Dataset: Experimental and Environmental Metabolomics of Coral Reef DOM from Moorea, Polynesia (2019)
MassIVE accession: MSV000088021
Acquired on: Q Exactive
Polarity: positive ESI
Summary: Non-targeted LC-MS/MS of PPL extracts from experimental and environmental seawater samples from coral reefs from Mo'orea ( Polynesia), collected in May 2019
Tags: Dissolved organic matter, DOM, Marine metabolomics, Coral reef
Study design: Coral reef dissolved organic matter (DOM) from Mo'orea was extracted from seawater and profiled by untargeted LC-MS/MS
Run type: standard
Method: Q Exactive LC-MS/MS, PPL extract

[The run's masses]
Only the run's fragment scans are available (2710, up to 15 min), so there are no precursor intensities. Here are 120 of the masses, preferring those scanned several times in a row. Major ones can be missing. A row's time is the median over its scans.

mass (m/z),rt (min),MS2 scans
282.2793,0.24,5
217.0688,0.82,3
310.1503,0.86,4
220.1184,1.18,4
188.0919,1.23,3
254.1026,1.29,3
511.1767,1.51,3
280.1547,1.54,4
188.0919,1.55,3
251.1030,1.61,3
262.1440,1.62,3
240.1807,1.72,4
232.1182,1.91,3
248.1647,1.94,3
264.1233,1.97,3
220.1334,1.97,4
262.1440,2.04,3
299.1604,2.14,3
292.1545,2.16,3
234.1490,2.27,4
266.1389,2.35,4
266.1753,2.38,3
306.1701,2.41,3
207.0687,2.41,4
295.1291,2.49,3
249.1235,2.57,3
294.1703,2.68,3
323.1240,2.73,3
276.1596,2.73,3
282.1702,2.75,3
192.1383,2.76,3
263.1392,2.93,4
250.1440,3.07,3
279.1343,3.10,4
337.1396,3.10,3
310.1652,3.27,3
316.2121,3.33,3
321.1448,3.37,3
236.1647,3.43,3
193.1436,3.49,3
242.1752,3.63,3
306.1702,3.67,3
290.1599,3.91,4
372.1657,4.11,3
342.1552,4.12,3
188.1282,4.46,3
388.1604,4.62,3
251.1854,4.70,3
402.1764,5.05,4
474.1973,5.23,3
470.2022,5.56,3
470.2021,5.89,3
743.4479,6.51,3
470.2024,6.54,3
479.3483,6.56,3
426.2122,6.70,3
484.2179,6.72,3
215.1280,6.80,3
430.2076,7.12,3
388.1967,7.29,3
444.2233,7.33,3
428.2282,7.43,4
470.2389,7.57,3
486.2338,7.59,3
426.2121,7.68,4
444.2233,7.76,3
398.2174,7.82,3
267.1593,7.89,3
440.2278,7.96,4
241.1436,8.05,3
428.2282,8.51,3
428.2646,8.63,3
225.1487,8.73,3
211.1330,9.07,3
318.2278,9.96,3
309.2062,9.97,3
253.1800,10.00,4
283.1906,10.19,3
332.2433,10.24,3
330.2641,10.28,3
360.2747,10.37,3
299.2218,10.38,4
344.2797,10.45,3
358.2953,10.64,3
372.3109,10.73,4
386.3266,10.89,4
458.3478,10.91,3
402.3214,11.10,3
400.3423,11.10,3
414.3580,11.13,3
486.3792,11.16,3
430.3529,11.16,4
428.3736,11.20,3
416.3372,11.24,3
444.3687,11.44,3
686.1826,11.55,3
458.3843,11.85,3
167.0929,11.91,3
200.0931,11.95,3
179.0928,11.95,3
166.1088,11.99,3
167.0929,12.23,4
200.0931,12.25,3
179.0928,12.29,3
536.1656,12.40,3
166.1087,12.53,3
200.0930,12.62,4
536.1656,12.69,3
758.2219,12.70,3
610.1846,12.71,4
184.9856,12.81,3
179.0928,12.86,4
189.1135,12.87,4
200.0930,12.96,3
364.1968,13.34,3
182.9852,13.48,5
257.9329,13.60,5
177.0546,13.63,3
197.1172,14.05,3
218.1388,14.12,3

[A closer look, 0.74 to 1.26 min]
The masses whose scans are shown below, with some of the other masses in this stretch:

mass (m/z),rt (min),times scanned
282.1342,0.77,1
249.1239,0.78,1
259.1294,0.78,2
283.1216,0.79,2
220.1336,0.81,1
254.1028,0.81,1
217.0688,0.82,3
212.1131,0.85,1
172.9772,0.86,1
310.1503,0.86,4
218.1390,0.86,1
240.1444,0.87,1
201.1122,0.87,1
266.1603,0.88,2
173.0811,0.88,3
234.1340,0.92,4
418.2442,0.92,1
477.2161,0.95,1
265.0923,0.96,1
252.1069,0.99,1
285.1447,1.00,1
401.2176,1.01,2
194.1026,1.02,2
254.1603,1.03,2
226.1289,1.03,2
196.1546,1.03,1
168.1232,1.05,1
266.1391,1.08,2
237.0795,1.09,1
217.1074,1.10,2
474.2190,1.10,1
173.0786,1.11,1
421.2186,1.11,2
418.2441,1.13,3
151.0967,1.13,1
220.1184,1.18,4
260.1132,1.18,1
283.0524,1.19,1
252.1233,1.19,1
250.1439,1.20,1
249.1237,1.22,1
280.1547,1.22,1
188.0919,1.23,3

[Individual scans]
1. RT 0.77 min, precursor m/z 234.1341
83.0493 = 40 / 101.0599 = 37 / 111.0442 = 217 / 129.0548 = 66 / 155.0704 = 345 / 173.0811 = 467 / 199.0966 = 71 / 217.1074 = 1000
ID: Composition C10H20NO5+; not identified further. (p = 1.00).
Peaks:
111.0442 C6H7O2+
129.0548 C6H9O3+
155.0704 C8H11O3+
173.0811 C8H13O4+ loss of C2H7NO
199.0966 C10H15O4+ loss of H2O + NH3
217.1074 C10H17O5+ loss of NH3

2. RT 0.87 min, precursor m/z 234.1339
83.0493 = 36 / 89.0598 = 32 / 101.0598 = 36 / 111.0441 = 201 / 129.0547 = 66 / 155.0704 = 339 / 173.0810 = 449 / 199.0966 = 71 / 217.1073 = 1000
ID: Composition C10H20NO5+; not identified further. (p = 1.00).
Peaks:
111.0441 C6H7O2+
129.0547 C6H9O3+
155.0704 C8H11O3+
173.0810 C8H13O4+ loss of C2H7NO
199.0966 C10H15O4+ loss of H2O + NH3
217.1073 C10H17O5+ loss of NH3

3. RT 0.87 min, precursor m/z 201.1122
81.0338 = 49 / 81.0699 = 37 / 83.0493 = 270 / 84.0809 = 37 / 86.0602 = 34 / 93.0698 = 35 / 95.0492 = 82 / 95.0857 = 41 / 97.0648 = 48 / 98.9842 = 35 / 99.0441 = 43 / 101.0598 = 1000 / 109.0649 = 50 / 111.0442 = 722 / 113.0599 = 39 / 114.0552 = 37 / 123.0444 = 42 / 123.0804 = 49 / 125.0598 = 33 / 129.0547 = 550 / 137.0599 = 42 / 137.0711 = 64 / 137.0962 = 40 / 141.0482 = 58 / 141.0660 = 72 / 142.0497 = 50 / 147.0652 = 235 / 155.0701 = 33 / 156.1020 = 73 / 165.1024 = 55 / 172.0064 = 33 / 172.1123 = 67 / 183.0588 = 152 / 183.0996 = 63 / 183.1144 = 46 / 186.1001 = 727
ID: Composition C10H17O4+; not identified further. A better scan would help confirm this. (p = 0.98).
Peaks:
81.0338 C5H5O+
83.0493 C5H7O+
95.0492 C6H7O+
95.0857 C7H11+
97.0648 C6H9O+
99.0441 C5H7O2+
101.0598 C5H9O2+
109.0649 C7H9O+ loss of C3H8O3
111.0442 C6H7O2+ loss of C4H10O2
123.0444 C7H7O2+
123.0804 C8H11O+ loss of C2H6O3
129.0547 C6H9O3+ loss of C4H8O
137.0599 C8H9O2+
137.0962 C9H13O+ loss of CH2O2 + H2O
147.0652 C6H11O4+ loss of C4H6

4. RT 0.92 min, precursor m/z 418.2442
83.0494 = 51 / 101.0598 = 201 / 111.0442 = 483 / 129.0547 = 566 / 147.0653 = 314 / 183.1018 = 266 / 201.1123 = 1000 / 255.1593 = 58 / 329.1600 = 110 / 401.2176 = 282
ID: [M+NH4]+ of C20H32O8. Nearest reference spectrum (AA-BD)2 cylic, O=C1CCCCC(=O)OCCCCOC(=O)CCCCC(=O)OCCCCO1; the fit is partial, so an isomer is as likely.
Peaks:
83.0494 C5H7O+
101.0598 C5H9O2+
111.0442 C6H7O2+
129.0547 C6H9O3+
147.0653 C6H11O4+
183.1018 C10H15O3+
201.1123 C10H17O4+
255.1593 C14H23O4+
401.2176 C20H33O8+ loss of NH3

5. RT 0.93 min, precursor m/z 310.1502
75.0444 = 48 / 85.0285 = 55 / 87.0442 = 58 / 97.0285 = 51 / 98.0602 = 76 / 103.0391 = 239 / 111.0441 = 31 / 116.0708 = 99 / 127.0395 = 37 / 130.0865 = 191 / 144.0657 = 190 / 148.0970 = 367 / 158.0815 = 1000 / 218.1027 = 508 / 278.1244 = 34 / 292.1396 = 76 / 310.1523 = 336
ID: Composition C12H24NO8+; not identified further. (p = 0.97).
Peaks:
75.0444 C3H7O2+
85.0285 C4H5O2+
87.0442 C4H7O2+
97.0285 C5H5O2+
98.0602 C5H8NO+
103.0391 C4H7O3+
116.0708 C5H10NO2+
130.0865 C6H12NO2+
144.0657 C6H10NO3+
148.0970 C6H14NO3+
158.0815 C7H12NO3+
218.1027 C9H16NO5+ loss of C3H8O3
292.1396 C12H22NO7+ loss of H2O
310.1523 C12H24NO8+ precursor

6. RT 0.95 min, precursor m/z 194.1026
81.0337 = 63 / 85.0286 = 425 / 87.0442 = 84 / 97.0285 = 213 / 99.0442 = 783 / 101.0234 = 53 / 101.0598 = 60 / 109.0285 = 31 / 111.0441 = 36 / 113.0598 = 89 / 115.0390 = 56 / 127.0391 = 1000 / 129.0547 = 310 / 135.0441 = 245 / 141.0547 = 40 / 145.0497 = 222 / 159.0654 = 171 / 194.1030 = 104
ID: Likely formula C7H12O5 ([M+NH4]+, ion C7H16NO5+). (p = 0.98).
Peaks:
81.0337 C5H5O+
85.0286 C4H5O2+
87.0442 C4H7O2+
97.0285 C5H5O2+
99.0442 C5H7O2+
101.0234 C4H5O3+
101.0598 C5H9O2+ loss of C2H7NO3
113.0598 C6H9O2+
115.0390 C5H7O3+
127.0391 C6H7O3+
129.0547 C6H9O3+
145.0497 C6H9O4+
159.0654 C7H11O4+ loss of H2O + NH3
194.1030 C7H16NO5+ precursor

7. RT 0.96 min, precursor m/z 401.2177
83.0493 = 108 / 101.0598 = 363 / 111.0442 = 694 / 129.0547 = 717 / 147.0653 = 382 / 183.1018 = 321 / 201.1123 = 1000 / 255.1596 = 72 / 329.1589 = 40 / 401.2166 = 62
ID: Composition C20H33O8+; not identified further. (p = 1.00). Likely class: Carboxylic acids and derivatives.
Peaks:
83.0493 C5H7O+
101.0598 C5H9O2+
111.0442 C6H7O2+
129.0547 C6H9O3+
147.0653 C6H11O4+
183.1018 C10H15O3+
201.1123 C10H17O4+
255.1596 C14H23O4+
401.2166 C20H33O8+ precursor

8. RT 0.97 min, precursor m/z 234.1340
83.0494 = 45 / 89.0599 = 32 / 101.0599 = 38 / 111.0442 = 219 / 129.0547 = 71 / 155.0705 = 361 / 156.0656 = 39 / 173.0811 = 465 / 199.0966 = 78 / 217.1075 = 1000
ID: Composition C10H20NO5+; not identified further. (p = 1.00).
Peaks:
83.0494 C5H7O+
111.0442 C6H7O2+
129.0547 C6H9O3+
155.0705 C8H11O3+
173.0811 C8H13O4+ loss of C2H7NO
199.0966 C10H15O4+ loss of H2O + NH3
217.1075 C10H17O5+ loss of NH3

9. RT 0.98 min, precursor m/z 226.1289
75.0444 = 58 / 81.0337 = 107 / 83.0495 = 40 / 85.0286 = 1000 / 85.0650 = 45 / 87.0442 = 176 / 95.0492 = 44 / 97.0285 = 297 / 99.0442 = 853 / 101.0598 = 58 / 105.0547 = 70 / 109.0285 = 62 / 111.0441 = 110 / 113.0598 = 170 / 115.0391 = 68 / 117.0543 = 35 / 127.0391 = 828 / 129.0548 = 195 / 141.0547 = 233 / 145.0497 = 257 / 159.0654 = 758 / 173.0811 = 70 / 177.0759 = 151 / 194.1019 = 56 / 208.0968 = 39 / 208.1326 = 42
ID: Likely formula C8H16O6 ([M+NH4]+, ion C8H20NO6+). (p = 0.99). Likely class: Organooxygen compounds.
Peaks:
75.0444 C3H7O2+
81.0337 C5H5O+
85.0286 C4H5O2+
85.0650 C5H9O+
87.0442 C4H7O2+
95.0492 C6H7O+
97.0285 C5H5O2+
99.0442 C5H7O2+
101.0598 C5H9O2+
105.0547 C4H9O3+
109.0285 C6H5O2+
111.0441 C6H7O2+
113.0598 C6H9O2+
115.0391 C5H7O3+
127.0391 C6H7O3+
129.0548 C6H9O3+
141.0547 C7H9O3+
145.0497 C6H9O4+
159.0654 C7H11O4+
173.0811 C8H13O4+ loss of 2 H2O + NH3
177.0759 C7H13O5+
194.1019 C7H16NO5+ loss of CH4O

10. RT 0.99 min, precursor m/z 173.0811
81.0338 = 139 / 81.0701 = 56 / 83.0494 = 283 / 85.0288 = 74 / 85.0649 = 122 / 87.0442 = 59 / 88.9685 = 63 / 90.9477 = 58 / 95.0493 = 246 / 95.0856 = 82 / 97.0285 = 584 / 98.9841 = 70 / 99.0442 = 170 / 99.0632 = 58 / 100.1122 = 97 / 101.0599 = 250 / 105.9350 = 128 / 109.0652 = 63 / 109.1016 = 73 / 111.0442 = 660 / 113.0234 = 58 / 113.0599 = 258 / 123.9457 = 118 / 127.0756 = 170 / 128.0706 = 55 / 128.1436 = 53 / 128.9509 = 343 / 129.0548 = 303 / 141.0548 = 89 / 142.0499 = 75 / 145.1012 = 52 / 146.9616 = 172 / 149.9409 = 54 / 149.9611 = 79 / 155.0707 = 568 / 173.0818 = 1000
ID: Composition C8H13O4+; not identified further. May be an in-source fragment. (p = 0.99).
Peaks:
81.0338 C5H5O+ loss of C3H8O3
81.0701 C6H9+ loss of C2H4O4
83.0494 C5H7O+ loss of C3H6O3
85.0288 C4H5O2+ loss of C4H8O2
85.0649 C5H9O+ loss of C3H4O3
87.0442 C4H7O2+ loss of C4H6O2
95.0493 C6H7O+ loss of C2H6O3
95.0856 C7H11+ loss of CH2O4
97.0285 C5H5O2+ loss of C3H8O2
99.0442 C5H7O2+ loss of C3H6O2
101.0599 C5H9O2+ loss of C3H4O2
109.0652 C7H9O+ loss of CH2O2 + H2O
111.0442 C6H7O2+ loss of C2H6O2
113.0234 C5H5O3+ loss of C3H8O
113.0599 C6H9O2+ loss of C2H4O2
127.0756 C7H11O2+ loss of CH2O2
129.0548 C6H9O3+ loss of C2H4O
141.0548 C7H9O3+ loss of CH4O
155.0707 C8H11O3+ loss of H2O
173.0818 C8H13O4+ precursor

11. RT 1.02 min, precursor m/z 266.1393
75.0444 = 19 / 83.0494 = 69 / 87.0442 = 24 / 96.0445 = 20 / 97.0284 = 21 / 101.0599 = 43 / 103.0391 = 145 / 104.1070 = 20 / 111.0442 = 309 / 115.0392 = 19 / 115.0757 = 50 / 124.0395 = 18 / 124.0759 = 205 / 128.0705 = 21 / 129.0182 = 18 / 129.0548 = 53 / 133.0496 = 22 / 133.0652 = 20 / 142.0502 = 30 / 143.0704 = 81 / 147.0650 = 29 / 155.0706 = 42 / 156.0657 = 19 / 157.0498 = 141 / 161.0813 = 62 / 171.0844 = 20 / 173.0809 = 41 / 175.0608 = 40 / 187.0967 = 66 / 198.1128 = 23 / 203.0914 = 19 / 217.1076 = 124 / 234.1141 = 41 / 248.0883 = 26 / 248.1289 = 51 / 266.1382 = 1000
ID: Tentative composition C14H20NO4+. (p = 0.85).
Peaks:
75.0444 C3H7O2+
83.0494 C5H7O+
87.0442 C4H7O2+
96.0445 C5H6NO+
97.0284 C5H5O2+
101.0599 C5H9O2+
103.0391 C4H7O3+
104.1070 C5H14NO+
111.0442 C6H7O2+
115.0392 C5H7O3+
115.0757 C6H11O2+
124.0395 C6H6NO2+
124.0759 C7H10NO+
128.0705 C6H10NO2+
129.0182 C5H5O4+
129.0548 C6H9O3+
133.0496 C5H9O4+
133.0652 C9H9O+
142.0502 C6H8NO3+
143.0704 C7H11O3+
147.0650 C6H11O4+
155.0706 C8H11O3+
156.0657 C7H10NO3+
157.0498 C7H9O4+
161.0813 C7H13O4+
173.0809 C8H13O4+ loss of C6H7N
187.0967 C9H15O4+ loss of C5H5N
198.1128 C10H16NO3+ loss of C4H4O
248.1289 C14H18NO3+ loss of H2O
266.1382 C14H20NO4+ precursor

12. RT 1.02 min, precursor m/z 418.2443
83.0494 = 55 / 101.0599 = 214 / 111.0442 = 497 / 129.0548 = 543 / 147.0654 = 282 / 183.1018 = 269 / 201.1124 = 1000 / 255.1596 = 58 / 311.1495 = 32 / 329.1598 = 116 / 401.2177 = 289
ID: Formula C20H32O8, ion [M+NH4]+. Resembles (AA-BD)2 cylic (C1CCOC(=O)CCCCC(=O)OCCCCOC(=O)CCCCC(=O)OC1) but not peak for peak; possibly an isomer.
Peaks:
83.0494 C5H7O+
101.0599 C5H9O2+
111.0442 C6H7O2+
129.0548 C6H9O3+
147.0654 C6H11O4+
183.1018 C10H15O3+
201.1124 C10H17O4+
255.1596 C14H23O4+
401.2177 C20H33O8+ loss of NH3

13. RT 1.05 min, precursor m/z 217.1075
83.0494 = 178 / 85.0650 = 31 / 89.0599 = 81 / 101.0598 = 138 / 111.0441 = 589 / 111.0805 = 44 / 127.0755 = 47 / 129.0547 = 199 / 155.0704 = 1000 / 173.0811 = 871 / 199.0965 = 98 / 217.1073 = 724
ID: Composition C10H17O5+; not identified further. (p = 0.99).
Peaks:
83.0494 C5H7O+
89.0599 C4H9O2+
101.0598 C5H9O2+
111.0441 C6H7O2+
111.0805 C7H11O+
127.0755 C7H11O2+ loss of C3H6O3
129.0547 C6H9O3+ loss of C4H8O2
155.0704 C8H11O3+ loss of C2H6O2
173.0811 C8H13O4+ loss of C2H4O
199.0965 C10H15O4+ loss of H2O
217.1073 C10H17O5+ precursor

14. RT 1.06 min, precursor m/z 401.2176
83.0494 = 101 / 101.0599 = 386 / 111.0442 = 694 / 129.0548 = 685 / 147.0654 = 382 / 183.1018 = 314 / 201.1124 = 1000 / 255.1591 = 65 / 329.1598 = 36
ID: Composition C20H33O8+; not identified further. (p = 1.00). Likely class: Carboxylic acids and derivatives.
Peaks:
83.0494 C5H7O+
101.0599 C5H9O2+
111.0442 C6H7O2+
129.0548 C6H9O3+
147.0654 C6H11O4+
183.1018 C10H15O3+
201.1124 C10H17O4+
255.1591 C14H23O4+

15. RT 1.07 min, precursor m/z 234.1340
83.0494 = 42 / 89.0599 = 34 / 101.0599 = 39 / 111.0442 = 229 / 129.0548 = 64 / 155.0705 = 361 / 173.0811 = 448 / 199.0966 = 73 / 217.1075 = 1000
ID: Composition C10H20NO5+; not identified further. (p = 1.00).
Peaks:
83.0494 C5H7O+
111.0442 C6H7O2+
129.0548 C6H9O3+
155.0705 C8H11O3+
173.0811 C8H13O4+ loss of C2H7NO
199.0966 C10H15O4+ loss of H2O + NH3
217.1075 C10H17O5+ loss of NH3

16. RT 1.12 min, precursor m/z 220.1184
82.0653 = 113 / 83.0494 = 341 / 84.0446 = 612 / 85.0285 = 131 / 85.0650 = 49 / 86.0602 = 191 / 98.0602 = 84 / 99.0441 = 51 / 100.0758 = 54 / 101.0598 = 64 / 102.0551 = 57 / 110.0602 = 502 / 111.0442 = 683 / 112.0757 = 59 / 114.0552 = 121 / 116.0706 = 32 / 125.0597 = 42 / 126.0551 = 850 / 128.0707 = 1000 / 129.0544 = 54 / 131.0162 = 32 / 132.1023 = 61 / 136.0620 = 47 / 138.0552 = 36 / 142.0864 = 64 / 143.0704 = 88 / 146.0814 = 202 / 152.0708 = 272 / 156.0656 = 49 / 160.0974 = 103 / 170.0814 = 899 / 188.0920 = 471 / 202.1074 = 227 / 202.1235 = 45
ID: Likely formula C9H17NO5 ([M+H]+, ion C9H18NO5+). (p = 0.99). Likely class: Organooxygen compounds.
Peaks:
82.0653 C5H8N+
83.0494 C5H7O+
84.0446 C4H6NO+
85.0285 C4H5O2+
85.0650 C5H9O+
86.0602 C4H8NO+
98.0602 C5H8NO+
99.0441 C5H7O2+
100.0758 C5H10NO+
101.0598 C5H9O2+
102.0551 C4H8NO2+
110.0602 C6H8NO+
111.0442 C6H7O2+
112.0757 C6H10NO+
114.0552 C5H8NO2+
125.0597 C7H9O2+
126.0551 C6H8NO2+
128.0707 C6H10NO2+ loss of C3H8O3
129.0544 C6H9O3+ loss of C3H9NO2
132.1023 C6H14NO2+ loss of C3H4O3
142.0864 C7H12NO2+ loss of C2H6O3
143.0704 C7H11O3+ loss of C2H7NO2
146.0814 C6H12NO3+ loss of C3H6O2
152.0708 C8H10NO2+
156.0656 C7H10NO3+
160.0974 C7H14NO3+ loss of C2H4O2
170.0814 C8H12NO3+
188.0920 C8H14NO4+ loss of CH4O
202.1074 C9H16NO4+ loss of H2O

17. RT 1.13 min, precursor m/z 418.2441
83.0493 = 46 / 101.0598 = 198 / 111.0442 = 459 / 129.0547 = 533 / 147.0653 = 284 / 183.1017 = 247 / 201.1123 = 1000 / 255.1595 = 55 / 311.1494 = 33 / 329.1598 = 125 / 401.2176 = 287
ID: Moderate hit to (AA-BD)2 cylic, O=C1CCCCC(=O)OCCCCOC(=O)CCCCC(=O)OCCCCO1; C20H32O8 as [M+NH4]+. The formula is firmer than the structure.
Peaks:
83.0493 C5H7O+
101.0598 C5H9O2+
111.0442 C6H7O2+
129.0547 C6H9O3+
147.0653 C6H11O4+
183.1017 C10H15O3+
201.1123 C10H17O4+
255.1595 C14H23O4+
401.2176 C20H33O8+ loss of NH3

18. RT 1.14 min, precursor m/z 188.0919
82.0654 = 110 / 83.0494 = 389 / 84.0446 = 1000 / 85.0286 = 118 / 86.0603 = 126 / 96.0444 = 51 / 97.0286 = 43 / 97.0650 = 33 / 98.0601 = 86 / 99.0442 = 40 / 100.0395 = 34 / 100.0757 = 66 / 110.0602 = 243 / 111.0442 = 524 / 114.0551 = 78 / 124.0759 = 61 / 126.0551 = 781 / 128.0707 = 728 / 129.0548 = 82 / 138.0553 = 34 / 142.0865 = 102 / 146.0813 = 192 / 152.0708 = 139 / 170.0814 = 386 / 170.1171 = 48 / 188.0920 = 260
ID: Composition C8H14NO4+; not identified further. (p = 1.00). Likely class: Organooxygen compounds. May be an in-source fragment.
Peaks:
82.0654 C5H8N+
83.0494 C5H7O+
84.0446 C4H6NO+
85.0286 C4H5O2+
86.0603 C4H8NO+
96.0444 C5H6NO+ loss of C3H8O3
97.0286 C5H5O2+ loss of C3H9NO2
98.0601 C5H8NO+ loss of C3H6O3
100.0757 C5H10NO+ loss of C3H4O3
110.0602 C6H8NO+ loss of C2H6O3
111.0442 C6H7O2+ loss of C2H7NO2
114.0551 C5H8NO2+ loss of C3H6O2
124.0759 C7H10NO+ loss of CH2O2 + H2O
126.0551 C6H8NO2+ loss of C2H6O2
128.0707 C6H10NO2+ loss of C2H4O2
129.0548 C6H9O3+ loss of C2H5NO
142.0865 C7H12NO2+ loss of CH2O2
146.0813 C6H12NO3+ loss of C2H2O
152.0708 C8H10NO2+ loss of 2 H2O
170.0814 C8H12NO3+ loss of H2O
188.0920 C8H14NO4+ precursor

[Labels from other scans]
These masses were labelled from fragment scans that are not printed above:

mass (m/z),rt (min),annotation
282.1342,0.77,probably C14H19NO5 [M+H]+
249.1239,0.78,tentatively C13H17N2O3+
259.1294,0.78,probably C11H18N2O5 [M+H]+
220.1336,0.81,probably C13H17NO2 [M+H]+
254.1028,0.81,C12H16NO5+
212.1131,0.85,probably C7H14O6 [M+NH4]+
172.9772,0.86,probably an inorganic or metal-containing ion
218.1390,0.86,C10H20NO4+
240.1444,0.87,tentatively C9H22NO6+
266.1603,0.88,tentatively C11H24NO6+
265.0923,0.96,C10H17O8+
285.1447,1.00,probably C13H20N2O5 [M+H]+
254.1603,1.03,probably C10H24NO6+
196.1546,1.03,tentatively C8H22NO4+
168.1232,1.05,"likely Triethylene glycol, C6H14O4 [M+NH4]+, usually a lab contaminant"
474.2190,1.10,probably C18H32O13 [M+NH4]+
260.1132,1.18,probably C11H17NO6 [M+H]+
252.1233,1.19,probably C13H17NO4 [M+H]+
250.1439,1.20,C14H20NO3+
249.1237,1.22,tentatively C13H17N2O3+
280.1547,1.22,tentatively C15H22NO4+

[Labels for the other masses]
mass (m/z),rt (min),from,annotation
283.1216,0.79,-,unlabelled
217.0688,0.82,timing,probably [M+Na]+ of the molecule that gives 212.1131 (C7H14O6)
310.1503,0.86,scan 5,C12H24NO8+
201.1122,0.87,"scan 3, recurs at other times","probably C10H17O4+ (perhaps background, or a peak's tail)"
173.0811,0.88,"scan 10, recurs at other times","C8H13O4+ (perhaps background, or a peak's tail)"
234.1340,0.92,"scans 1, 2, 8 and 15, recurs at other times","C10H20NO5+ (perhaps background, or a peak's tail)"
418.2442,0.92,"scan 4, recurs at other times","tentatively (AA-BD)2 cylic or an isomer, C20H32O8 [M+NH4]+, usually a lab contaminant (perhaps background, or a peak's tail)"
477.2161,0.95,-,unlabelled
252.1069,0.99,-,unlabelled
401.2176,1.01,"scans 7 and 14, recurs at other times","C20H33O8+ (perhaps background, or a peak's tail)"
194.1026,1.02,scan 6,probably C7H12O5 [M+NH4]+
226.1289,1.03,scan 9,probably C8H16O6 [M+NH4]+
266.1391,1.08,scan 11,tentatively C14H20NO4+
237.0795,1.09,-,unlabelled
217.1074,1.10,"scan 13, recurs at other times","C10H17O5+ (perhaps background, or a peak's tail)"
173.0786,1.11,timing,"probably [M+Na]+ of the molecule that gives 168.1232 (likely Triethylene glycol), usually a lab contaminant"
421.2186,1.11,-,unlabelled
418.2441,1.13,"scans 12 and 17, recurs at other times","tentatively (AA-BD)2 cylic or an isomer, C20H32O8 [M+NH4]+, usually a lab contaminant (perhaps background, or a peak's tail)"
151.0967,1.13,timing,"probably [M+H]+ of the molecule that gives 168.1232 (likely Triethylene glycol), usually a lab contaminant"
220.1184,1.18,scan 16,probably C9H17NO5 [M+H]+
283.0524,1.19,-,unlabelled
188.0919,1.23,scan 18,C8H14NO4+

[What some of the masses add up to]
- At 0.85 min, 2 masses probably come from one molecule, C7H14O6: 212.1131 [M+NH4]+ and 217.0688 [M+Na]+.
- At 1.05 min, 3 masses probably come from one molecule, likely Triethylene glycol (C6H14O4), usually a lab contaminant: 168.1232 [M+NH4]+, 151.0967 [M+H]+ and 173.0786 [M+Na]+.